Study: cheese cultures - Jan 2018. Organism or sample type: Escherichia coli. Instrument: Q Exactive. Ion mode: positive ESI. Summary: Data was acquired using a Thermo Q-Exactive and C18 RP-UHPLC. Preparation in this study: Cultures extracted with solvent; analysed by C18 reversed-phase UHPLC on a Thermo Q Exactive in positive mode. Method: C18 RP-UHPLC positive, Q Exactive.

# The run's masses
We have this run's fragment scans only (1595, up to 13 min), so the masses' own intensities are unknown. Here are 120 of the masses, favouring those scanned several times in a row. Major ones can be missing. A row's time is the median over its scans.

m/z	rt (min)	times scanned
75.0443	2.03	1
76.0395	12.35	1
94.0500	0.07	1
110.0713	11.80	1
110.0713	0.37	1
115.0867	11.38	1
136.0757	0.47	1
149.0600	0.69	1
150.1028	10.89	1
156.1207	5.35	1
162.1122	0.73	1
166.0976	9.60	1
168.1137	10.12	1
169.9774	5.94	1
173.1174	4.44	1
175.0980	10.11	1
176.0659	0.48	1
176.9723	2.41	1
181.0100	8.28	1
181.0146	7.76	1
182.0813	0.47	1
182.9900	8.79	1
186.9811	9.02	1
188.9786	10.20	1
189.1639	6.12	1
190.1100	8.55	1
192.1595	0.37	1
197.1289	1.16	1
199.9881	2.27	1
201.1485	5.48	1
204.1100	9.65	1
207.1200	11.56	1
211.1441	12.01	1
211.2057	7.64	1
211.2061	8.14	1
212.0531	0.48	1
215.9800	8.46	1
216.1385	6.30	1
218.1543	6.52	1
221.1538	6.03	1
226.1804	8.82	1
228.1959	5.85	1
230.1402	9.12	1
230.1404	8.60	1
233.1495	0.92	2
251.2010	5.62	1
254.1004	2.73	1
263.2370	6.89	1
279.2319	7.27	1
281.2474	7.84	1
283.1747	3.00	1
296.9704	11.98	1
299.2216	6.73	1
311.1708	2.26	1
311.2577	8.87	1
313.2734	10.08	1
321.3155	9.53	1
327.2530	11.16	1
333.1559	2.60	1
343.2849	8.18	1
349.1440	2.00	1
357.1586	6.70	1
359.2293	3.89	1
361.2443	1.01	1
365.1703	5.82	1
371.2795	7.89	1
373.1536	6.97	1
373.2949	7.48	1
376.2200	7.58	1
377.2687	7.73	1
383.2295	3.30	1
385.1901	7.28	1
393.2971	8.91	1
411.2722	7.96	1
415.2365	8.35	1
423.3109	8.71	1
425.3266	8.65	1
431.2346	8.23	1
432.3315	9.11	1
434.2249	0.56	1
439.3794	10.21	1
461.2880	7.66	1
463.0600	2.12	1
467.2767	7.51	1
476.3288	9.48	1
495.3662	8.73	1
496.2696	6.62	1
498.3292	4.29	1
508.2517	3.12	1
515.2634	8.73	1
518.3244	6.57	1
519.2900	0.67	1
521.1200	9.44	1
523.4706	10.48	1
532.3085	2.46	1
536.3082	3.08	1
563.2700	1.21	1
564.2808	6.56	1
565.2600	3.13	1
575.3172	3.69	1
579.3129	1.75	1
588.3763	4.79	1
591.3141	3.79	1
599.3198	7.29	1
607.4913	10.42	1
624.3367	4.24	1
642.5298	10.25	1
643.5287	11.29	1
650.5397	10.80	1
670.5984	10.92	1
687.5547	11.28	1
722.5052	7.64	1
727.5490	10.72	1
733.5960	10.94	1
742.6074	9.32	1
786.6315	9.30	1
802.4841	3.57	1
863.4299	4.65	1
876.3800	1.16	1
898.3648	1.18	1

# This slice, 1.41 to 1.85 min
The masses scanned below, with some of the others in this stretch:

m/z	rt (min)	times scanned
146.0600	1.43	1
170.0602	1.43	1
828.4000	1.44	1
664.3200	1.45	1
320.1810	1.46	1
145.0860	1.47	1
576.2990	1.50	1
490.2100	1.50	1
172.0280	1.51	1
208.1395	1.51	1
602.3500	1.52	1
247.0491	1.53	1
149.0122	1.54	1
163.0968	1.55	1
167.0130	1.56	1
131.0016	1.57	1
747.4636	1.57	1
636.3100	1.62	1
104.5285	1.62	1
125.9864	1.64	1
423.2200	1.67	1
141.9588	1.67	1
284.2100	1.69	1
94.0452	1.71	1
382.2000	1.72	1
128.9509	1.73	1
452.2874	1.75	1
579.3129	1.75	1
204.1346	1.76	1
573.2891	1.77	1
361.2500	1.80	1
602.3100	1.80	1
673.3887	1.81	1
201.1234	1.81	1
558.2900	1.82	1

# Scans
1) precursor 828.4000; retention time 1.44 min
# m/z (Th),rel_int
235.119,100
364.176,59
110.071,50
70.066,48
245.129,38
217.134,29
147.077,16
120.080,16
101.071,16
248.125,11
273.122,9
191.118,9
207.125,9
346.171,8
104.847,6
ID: By mass alone: 147.077 C5H11N2O3+, 120.080 C8H10N+, 110.071 C5H8N3+, 101.071 C4H9N2O+, 70.066 C4H8N+. Formula: undetermined. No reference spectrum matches.

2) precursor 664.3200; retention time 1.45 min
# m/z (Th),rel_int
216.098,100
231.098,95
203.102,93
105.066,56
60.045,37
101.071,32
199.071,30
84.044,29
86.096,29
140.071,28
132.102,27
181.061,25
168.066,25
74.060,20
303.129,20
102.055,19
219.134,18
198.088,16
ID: By mass alone: 168.066 C8H10NO3+, 140.071 C7H10NO2+, 132.102 C6H14NO2+, 105.066 C3H9N2O2+, 102.055 C4H8NO2+, 101.071 C4H9N2O+, 86.096 C5H12N+, 84.044 C4H6NO+, 74.060 C3H8NO+, 60.045 C2H6NO+. Formula: undetermined. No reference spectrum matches.

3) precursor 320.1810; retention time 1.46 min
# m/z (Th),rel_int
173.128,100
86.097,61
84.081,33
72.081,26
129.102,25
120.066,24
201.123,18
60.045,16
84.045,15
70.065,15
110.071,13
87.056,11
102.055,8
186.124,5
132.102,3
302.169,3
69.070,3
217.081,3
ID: Likely formula C13H25N3O6 ([M+H]+, ion C13H26N3O6+).
Peak formulas, by exact mass: 60.045: C2H6NO+ | 70.065: C4H8N+ | 72.081: C4H10N+ | 84.045: C4H6NO+ | 84.081: C5H10N+ | 86.097: C5H12N+ | 87.056: C3H7N2O+ | 102.055: C4H8NO2+ | 110.071: C5H8N3+ | 120.066: C4H10NO3+ | 129.102: C6H13N2O+ | 173.128: C8H17N2O2+ | 186.124: C8H16N3O2+ | 201.123: C9H17N2O3+

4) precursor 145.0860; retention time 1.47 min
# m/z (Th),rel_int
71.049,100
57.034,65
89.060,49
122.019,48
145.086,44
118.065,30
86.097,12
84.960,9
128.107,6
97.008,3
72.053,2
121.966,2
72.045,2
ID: By mass alone: 89.060 C4H9O2+, 71.049 C4H7O+, 57.034 C3H5O+. Formula: undetermined. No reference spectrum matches.

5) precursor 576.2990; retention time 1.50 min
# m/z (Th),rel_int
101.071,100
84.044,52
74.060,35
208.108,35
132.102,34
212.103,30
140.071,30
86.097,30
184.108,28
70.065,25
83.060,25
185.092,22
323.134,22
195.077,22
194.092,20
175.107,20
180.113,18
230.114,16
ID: By mass alone: 140.071 C7H10NO2+, 132.102 C6H14NO2+, 101.071 C4H9N2O+, 86.097 C5H12N+, 84.044 C4H6NO+, 83.060 C4H7N2+, 74.060 C3H8NO+, 70.065 C4H8N+. Formula: undetermined. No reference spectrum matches.

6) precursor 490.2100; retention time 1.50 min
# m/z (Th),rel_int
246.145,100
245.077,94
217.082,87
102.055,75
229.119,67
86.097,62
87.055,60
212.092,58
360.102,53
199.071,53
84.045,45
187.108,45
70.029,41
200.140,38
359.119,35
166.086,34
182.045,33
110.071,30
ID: By mass alone: 110.071 C5H8N3+, 102.055 C4H8NO2+, 87.055 C3H7N2O+, 86.097 C5H12N+, 84.045 C4H6NO+, 70.029 C3H4NO+. Formula: undetermined. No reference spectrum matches.

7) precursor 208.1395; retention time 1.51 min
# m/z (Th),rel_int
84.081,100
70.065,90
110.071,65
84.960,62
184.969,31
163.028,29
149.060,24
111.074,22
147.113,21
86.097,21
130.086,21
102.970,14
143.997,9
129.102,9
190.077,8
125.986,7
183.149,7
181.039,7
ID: Formula: undetermined. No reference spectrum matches.

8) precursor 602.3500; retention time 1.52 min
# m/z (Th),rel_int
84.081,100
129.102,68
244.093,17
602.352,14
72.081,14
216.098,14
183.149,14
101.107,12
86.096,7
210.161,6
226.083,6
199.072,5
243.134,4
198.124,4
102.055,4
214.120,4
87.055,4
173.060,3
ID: By mass alone: 129.102 C6H13N2O+, 101.107 C5H13N2+, 86.096 C5H12N+, 84.081 C5H10N+, 72.081 C4H10N+. Formula: undetermined. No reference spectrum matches.

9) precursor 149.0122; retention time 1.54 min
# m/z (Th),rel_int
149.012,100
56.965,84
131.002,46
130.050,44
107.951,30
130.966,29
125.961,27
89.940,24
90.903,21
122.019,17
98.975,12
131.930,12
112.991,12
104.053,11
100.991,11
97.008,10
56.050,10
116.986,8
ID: Losses from the precursor: H2O to 131.002, 2 H2O to 112.991. By mass alone: 56.050 C3H6N+. Formula: undetermined. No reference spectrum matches.

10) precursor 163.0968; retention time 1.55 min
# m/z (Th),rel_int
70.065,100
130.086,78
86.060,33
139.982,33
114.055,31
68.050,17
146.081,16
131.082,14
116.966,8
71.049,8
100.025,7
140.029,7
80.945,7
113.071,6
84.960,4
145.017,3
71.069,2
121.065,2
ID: By mass alone: 131.082 C5H11N2O2+, 86.060 C4H8NO+, 71.049 C4H7O+, 70.065 C4H8N+, 68.050 C4H6N+. Formula: undetermined. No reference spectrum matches.

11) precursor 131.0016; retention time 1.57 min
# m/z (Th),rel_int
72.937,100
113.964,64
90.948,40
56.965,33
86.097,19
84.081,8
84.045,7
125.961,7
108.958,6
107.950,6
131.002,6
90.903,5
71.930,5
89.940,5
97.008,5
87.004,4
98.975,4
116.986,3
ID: Reads as inorganic or metal-containing ion.

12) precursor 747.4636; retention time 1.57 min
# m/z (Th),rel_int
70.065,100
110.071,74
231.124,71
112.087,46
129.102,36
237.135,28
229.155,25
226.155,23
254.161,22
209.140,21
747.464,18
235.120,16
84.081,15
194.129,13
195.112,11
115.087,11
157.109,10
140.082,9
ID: By mass alone: 140.082 C6H10N3O+, 129.102 C6H13N2O+, 115.087 C5H11N2O+, 112.087 C5H10N3+, 110.071 C5H8N3+, 84.081 C5H10N+, 70.065 C4H8N+. Formula: undetermined. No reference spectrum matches.

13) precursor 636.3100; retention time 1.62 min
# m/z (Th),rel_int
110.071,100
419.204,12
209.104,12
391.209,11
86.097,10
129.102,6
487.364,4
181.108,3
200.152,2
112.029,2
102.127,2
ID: Likely formula C27H41N9O9 ([M+H]+, ion C27H42N9O9+).
Peak formulas, by exact mass: 86.097: C5H12N+ | 110.071: C5H8N3+ | 129.102: C6H13N2O+ | 209.104: C9H13N4O2+

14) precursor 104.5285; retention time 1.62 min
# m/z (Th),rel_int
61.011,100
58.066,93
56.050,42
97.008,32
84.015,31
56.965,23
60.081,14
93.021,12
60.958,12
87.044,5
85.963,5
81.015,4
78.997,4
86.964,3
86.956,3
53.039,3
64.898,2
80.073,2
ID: Formula: undetermined. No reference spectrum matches.

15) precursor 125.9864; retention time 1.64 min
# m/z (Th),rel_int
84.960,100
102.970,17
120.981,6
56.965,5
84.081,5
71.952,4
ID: Likely calcium adduct ion: CaC3H4NO2+.

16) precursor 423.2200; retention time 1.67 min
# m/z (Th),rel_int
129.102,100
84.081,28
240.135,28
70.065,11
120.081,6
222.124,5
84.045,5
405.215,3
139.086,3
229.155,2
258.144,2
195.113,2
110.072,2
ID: By mass alone: 129.102 C6H13N2O+, 120.081 C8H10N+, 84.081 C5H10N+, 70.065 C4H8N+. Tentative formulas, best first: C15H31N6O8+, score 0.17. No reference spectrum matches.

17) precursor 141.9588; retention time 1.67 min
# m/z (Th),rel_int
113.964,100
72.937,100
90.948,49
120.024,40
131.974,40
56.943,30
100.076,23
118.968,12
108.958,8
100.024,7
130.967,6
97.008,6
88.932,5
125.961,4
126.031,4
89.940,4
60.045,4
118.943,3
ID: Reads as inorganic or metal-containing ion.

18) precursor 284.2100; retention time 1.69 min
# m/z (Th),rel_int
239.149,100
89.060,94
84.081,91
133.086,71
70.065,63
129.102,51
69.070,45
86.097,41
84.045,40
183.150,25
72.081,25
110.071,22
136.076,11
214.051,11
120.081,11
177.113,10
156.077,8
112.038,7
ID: By mass alone: 129.102 C6H13N2O+, 120.081 C8H10N+, 110.071 C5H8N3+, 86.097 C5H12N+, 84.081 C5H10N+, 84.045 C4H6NO+, 72.081 C4H10N+, 70.065 C4H8N+, 69.070 C5H9+. Formula: undetermined. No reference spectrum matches.

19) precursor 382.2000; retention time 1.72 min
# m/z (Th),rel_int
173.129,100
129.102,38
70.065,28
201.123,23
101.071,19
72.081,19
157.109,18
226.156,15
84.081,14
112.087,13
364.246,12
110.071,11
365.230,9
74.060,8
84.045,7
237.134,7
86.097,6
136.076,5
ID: By mass alone: 173.129 C8H17N2O2+, 157.109 C6H13N4O+, 136.076 C8H10NO+, 129.102 C6H13N2O+, 112.087 C5H10N3+, 110.071 C5H8N3+, 101.071 C4H9N2O+, 86.097 C5H12N+, 84.081 C5H10N+, 84.045 C4H6NO+, 74.060 C3H8NO+, 72.081 C4H10N+, 70.065 C4H8N+. Formula: undetermined. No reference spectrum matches.

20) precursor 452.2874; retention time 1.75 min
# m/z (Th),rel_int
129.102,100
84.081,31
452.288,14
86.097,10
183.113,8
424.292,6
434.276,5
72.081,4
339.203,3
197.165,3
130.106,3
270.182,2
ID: Tentative composition C22H38N5O5+.
Peak formulas, by exact mass: 84.081: C5H10N+ | 86.097: C5H12N+ | 129.102: C6H13N2O+ | 183.113: C9H15N2O2+ | 424.292: C21H38N5O4+ (CO lost) | 434.276: C22H36N5O4+ (H2O lost) | 452.288: precursor

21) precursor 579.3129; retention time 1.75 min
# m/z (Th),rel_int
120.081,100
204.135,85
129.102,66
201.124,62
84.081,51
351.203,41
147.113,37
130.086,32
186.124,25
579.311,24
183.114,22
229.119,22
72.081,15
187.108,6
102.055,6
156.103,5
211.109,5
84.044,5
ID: Likely formula C27H42N6O8 ([M+H]+, ion C27H43N6O8+).
Peak formulas, by exact mass: 72.081: C4H10N+ | 84.044: C4H6NO+ | 84.081: C5H10N+ | 102.055: C4H8NO2+ | 120.081: C8H10N+ | 129.102: C6H13N2O+ | 130.086: C6H12NO2+ | 147.113: C6H15N2O2+ | 156.103: C8H14NO2+ | 186.124: C8H16N3O2+ | 187.108: C8H15N2O3+ | 201.124: C9H17N2O3+ | 204.135: C8H18N3O3+ | 229.119: C10H17N2O4+ | 351.203: C17H27N4O4+ | 579.311: precursor
Structure candidates for C27H42N6O8 [M+H]+, most likely first: CC(C)C(NC(=O)C(N)CCC(=O)O)C(=O)NC(Cc1ccccc1)C(=O)NCC(=O)NC(CCCCN)C(=O)O (in silico), p=0.21 | something else, p=0.79

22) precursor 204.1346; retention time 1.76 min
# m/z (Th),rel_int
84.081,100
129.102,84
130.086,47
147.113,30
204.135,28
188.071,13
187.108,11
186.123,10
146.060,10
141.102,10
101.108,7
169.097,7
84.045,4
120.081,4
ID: Ion formula C8H18N3O3+; adduct and structure open. Class: Carboxylic acids and derivatives.
Peak formulas, by exact mass: 84.045: C4H6NO+ | 84.081: C5H10N+ | 101.108: C5H13N2+ | 129.102: C6H13N2O+ (C2H5NO2 lost) | 130.086: C6H12NO2+ (C2H6N2O lost) | 141.102: C7H13N2O+ (CH5NO2 lost) | 147.113: C6H15N2O2+ (C2H3NO lost) | 169.097: C8H13N2O2+ (H2O + NH3 lost) | 186.123: C8H16N3O2+ (H2O lost) | 187.108: C8H15N2O3+ (NH3 lost) | 204.135: precursor

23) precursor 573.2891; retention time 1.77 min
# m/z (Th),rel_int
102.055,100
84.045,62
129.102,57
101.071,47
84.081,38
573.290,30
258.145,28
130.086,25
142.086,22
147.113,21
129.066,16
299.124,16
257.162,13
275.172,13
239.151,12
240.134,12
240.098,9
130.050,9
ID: By mass alone: 147.113 C6H15N2O2+, 142.086 C7H12NO2+, 130.086 C6H12NO2+, 130.050 C5H8NO3+, 129.102 C6H13N2O+, 129.066 C5H9N2O2+, 102.055 C4H8NO2+, 101.071 C4H9N2O+, 84.081 C5H10N+, 84.045 C4H6NO+. Tentative formulas, best first: C24H41N6O10+, score 0.10. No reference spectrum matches.

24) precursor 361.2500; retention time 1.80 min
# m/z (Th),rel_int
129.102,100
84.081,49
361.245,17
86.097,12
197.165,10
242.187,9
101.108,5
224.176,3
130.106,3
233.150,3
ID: By mass alone: 129.102 C6H13N2O+, 101.108 C5H13N2+, 86.097 C5H12N+, 84.081 C5H10N+. Tentative formulas, best first: C21H33N2O3+, score 0.22. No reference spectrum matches.

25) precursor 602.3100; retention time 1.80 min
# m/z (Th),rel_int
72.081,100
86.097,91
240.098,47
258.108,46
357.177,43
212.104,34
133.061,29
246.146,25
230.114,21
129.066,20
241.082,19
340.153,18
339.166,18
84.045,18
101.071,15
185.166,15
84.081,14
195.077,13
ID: By mass alone: 129.066 C5H9N2O2+, 101.071 C4H9N2O+, 86.097 C5H12N+, 84.081 C5H10N+, 84.045 C4H6NO+, 72.081 C4H10N+. Formula: undetermined. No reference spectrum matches.

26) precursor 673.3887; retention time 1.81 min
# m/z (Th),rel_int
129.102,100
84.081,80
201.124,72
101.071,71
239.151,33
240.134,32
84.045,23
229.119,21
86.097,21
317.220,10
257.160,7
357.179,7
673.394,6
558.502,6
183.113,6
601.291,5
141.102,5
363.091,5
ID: Tentative composition C32H54N6NaO8+. This ion alone may not settle the call.
Peak formulas, by exact mass: 84.045: C4H6NO+ | 84.081: C5H10N+ | 86.097: C5H12N+ | 101.071: C4H9N2O+ | 129.102: C6H13N2O+ | 141.102: C7H13N2O+ | 183.113: C9H15N2O2+ | 201.124: C9H17N2O3+ | 240.134: C11H18N3O3+ | 257.160: C11H21N4O3+ | 673.394: precursor

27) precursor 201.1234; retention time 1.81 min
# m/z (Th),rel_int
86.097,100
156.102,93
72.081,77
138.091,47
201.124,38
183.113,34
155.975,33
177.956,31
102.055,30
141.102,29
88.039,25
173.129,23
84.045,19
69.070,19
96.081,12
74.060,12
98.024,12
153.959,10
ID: Ion formula C9H17N2O3+; adduct and structure open.
Peak formulas, by exact mass: 69.070: C5H9+ | 72.081: C4H10N+ | 74.060: C3H8NO+ | 84.045: C4H6NO+ | 86.097: C5H12N+ | 88.039: C3H6NO2+ | 96.081: C6H10N+ | 98.024: C4H4NO2+ | 102.055: C4H8NO2+ (C5H9NO lost) | 138.091: C8H12NO+ (CH5NO2 lost) | 141.102: C7H13N2O+ (C2H4O2 lost) | 156.102: C8H14NO2+ (CH3NO lost) | 173.129: C8H17N2O2+ (CO lost) | 183.113: C9H15N2O2+ (H2O lost) | 201.124: precursor

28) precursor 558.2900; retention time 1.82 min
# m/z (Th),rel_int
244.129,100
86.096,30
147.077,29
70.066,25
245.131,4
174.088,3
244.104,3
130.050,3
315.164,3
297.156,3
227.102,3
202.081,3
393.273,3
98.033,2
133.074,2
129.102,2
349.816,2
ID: By mass alone: 147.077 C5H11N2O3+, 86.096 C5H12N+, 70.066 C4H8N+. Formula: undetermined. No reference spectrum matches.

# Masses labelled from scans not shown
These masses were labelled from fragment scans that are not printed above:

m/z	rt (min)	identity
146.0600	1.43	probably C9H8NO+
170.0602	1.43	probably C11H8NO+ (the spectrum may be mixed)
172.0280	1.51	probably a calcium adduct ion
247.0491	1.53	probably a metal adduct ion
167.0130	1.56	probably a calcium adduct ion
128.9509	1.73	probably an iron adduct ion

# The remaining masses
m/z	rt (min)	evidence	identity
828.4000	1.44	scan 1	not assigned
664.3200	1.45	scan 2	not assigned
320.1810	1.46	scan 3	probably C13H25N3O6 [M+H]+
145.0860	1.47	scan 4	not assigned
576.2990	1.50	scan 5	not assigned
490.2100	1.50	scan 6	not assigned
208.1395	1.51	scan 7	not assigned
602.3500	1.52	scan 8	not assigned
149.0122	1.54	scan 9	not assigned
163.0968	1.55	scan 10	not assigned
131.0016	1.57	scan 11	probably an inorganic or metal-containing ion
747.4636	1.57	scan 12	not assigned
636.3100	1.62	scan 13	probably C27H41N9O9 [M+H]+
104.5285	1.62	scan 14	not assigned
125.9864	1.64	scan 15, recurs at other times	probably a calcium adduct ion (perhaps background, or a peak's tail)
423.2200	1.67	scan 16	not assigned
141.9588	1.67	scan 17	probably an inorganic or metal-containing ion
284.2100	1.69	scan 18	not assigned
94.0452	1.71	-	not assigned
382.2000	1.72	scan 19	not assigned
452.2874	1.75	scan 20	tentatively C22H38N5O5+
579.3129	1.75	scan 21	probably C27H42N6O8 [M+H]+
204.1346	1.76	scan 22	C8H18N3O3+
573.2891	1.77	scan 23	not assigned
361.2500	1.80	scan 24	not assigned
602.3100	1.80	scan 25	not assigned
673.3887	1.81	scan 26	tentatively C32H54N6NaO8+
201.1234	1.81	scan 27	C9H17N2O3+
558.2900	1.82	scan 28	not assigned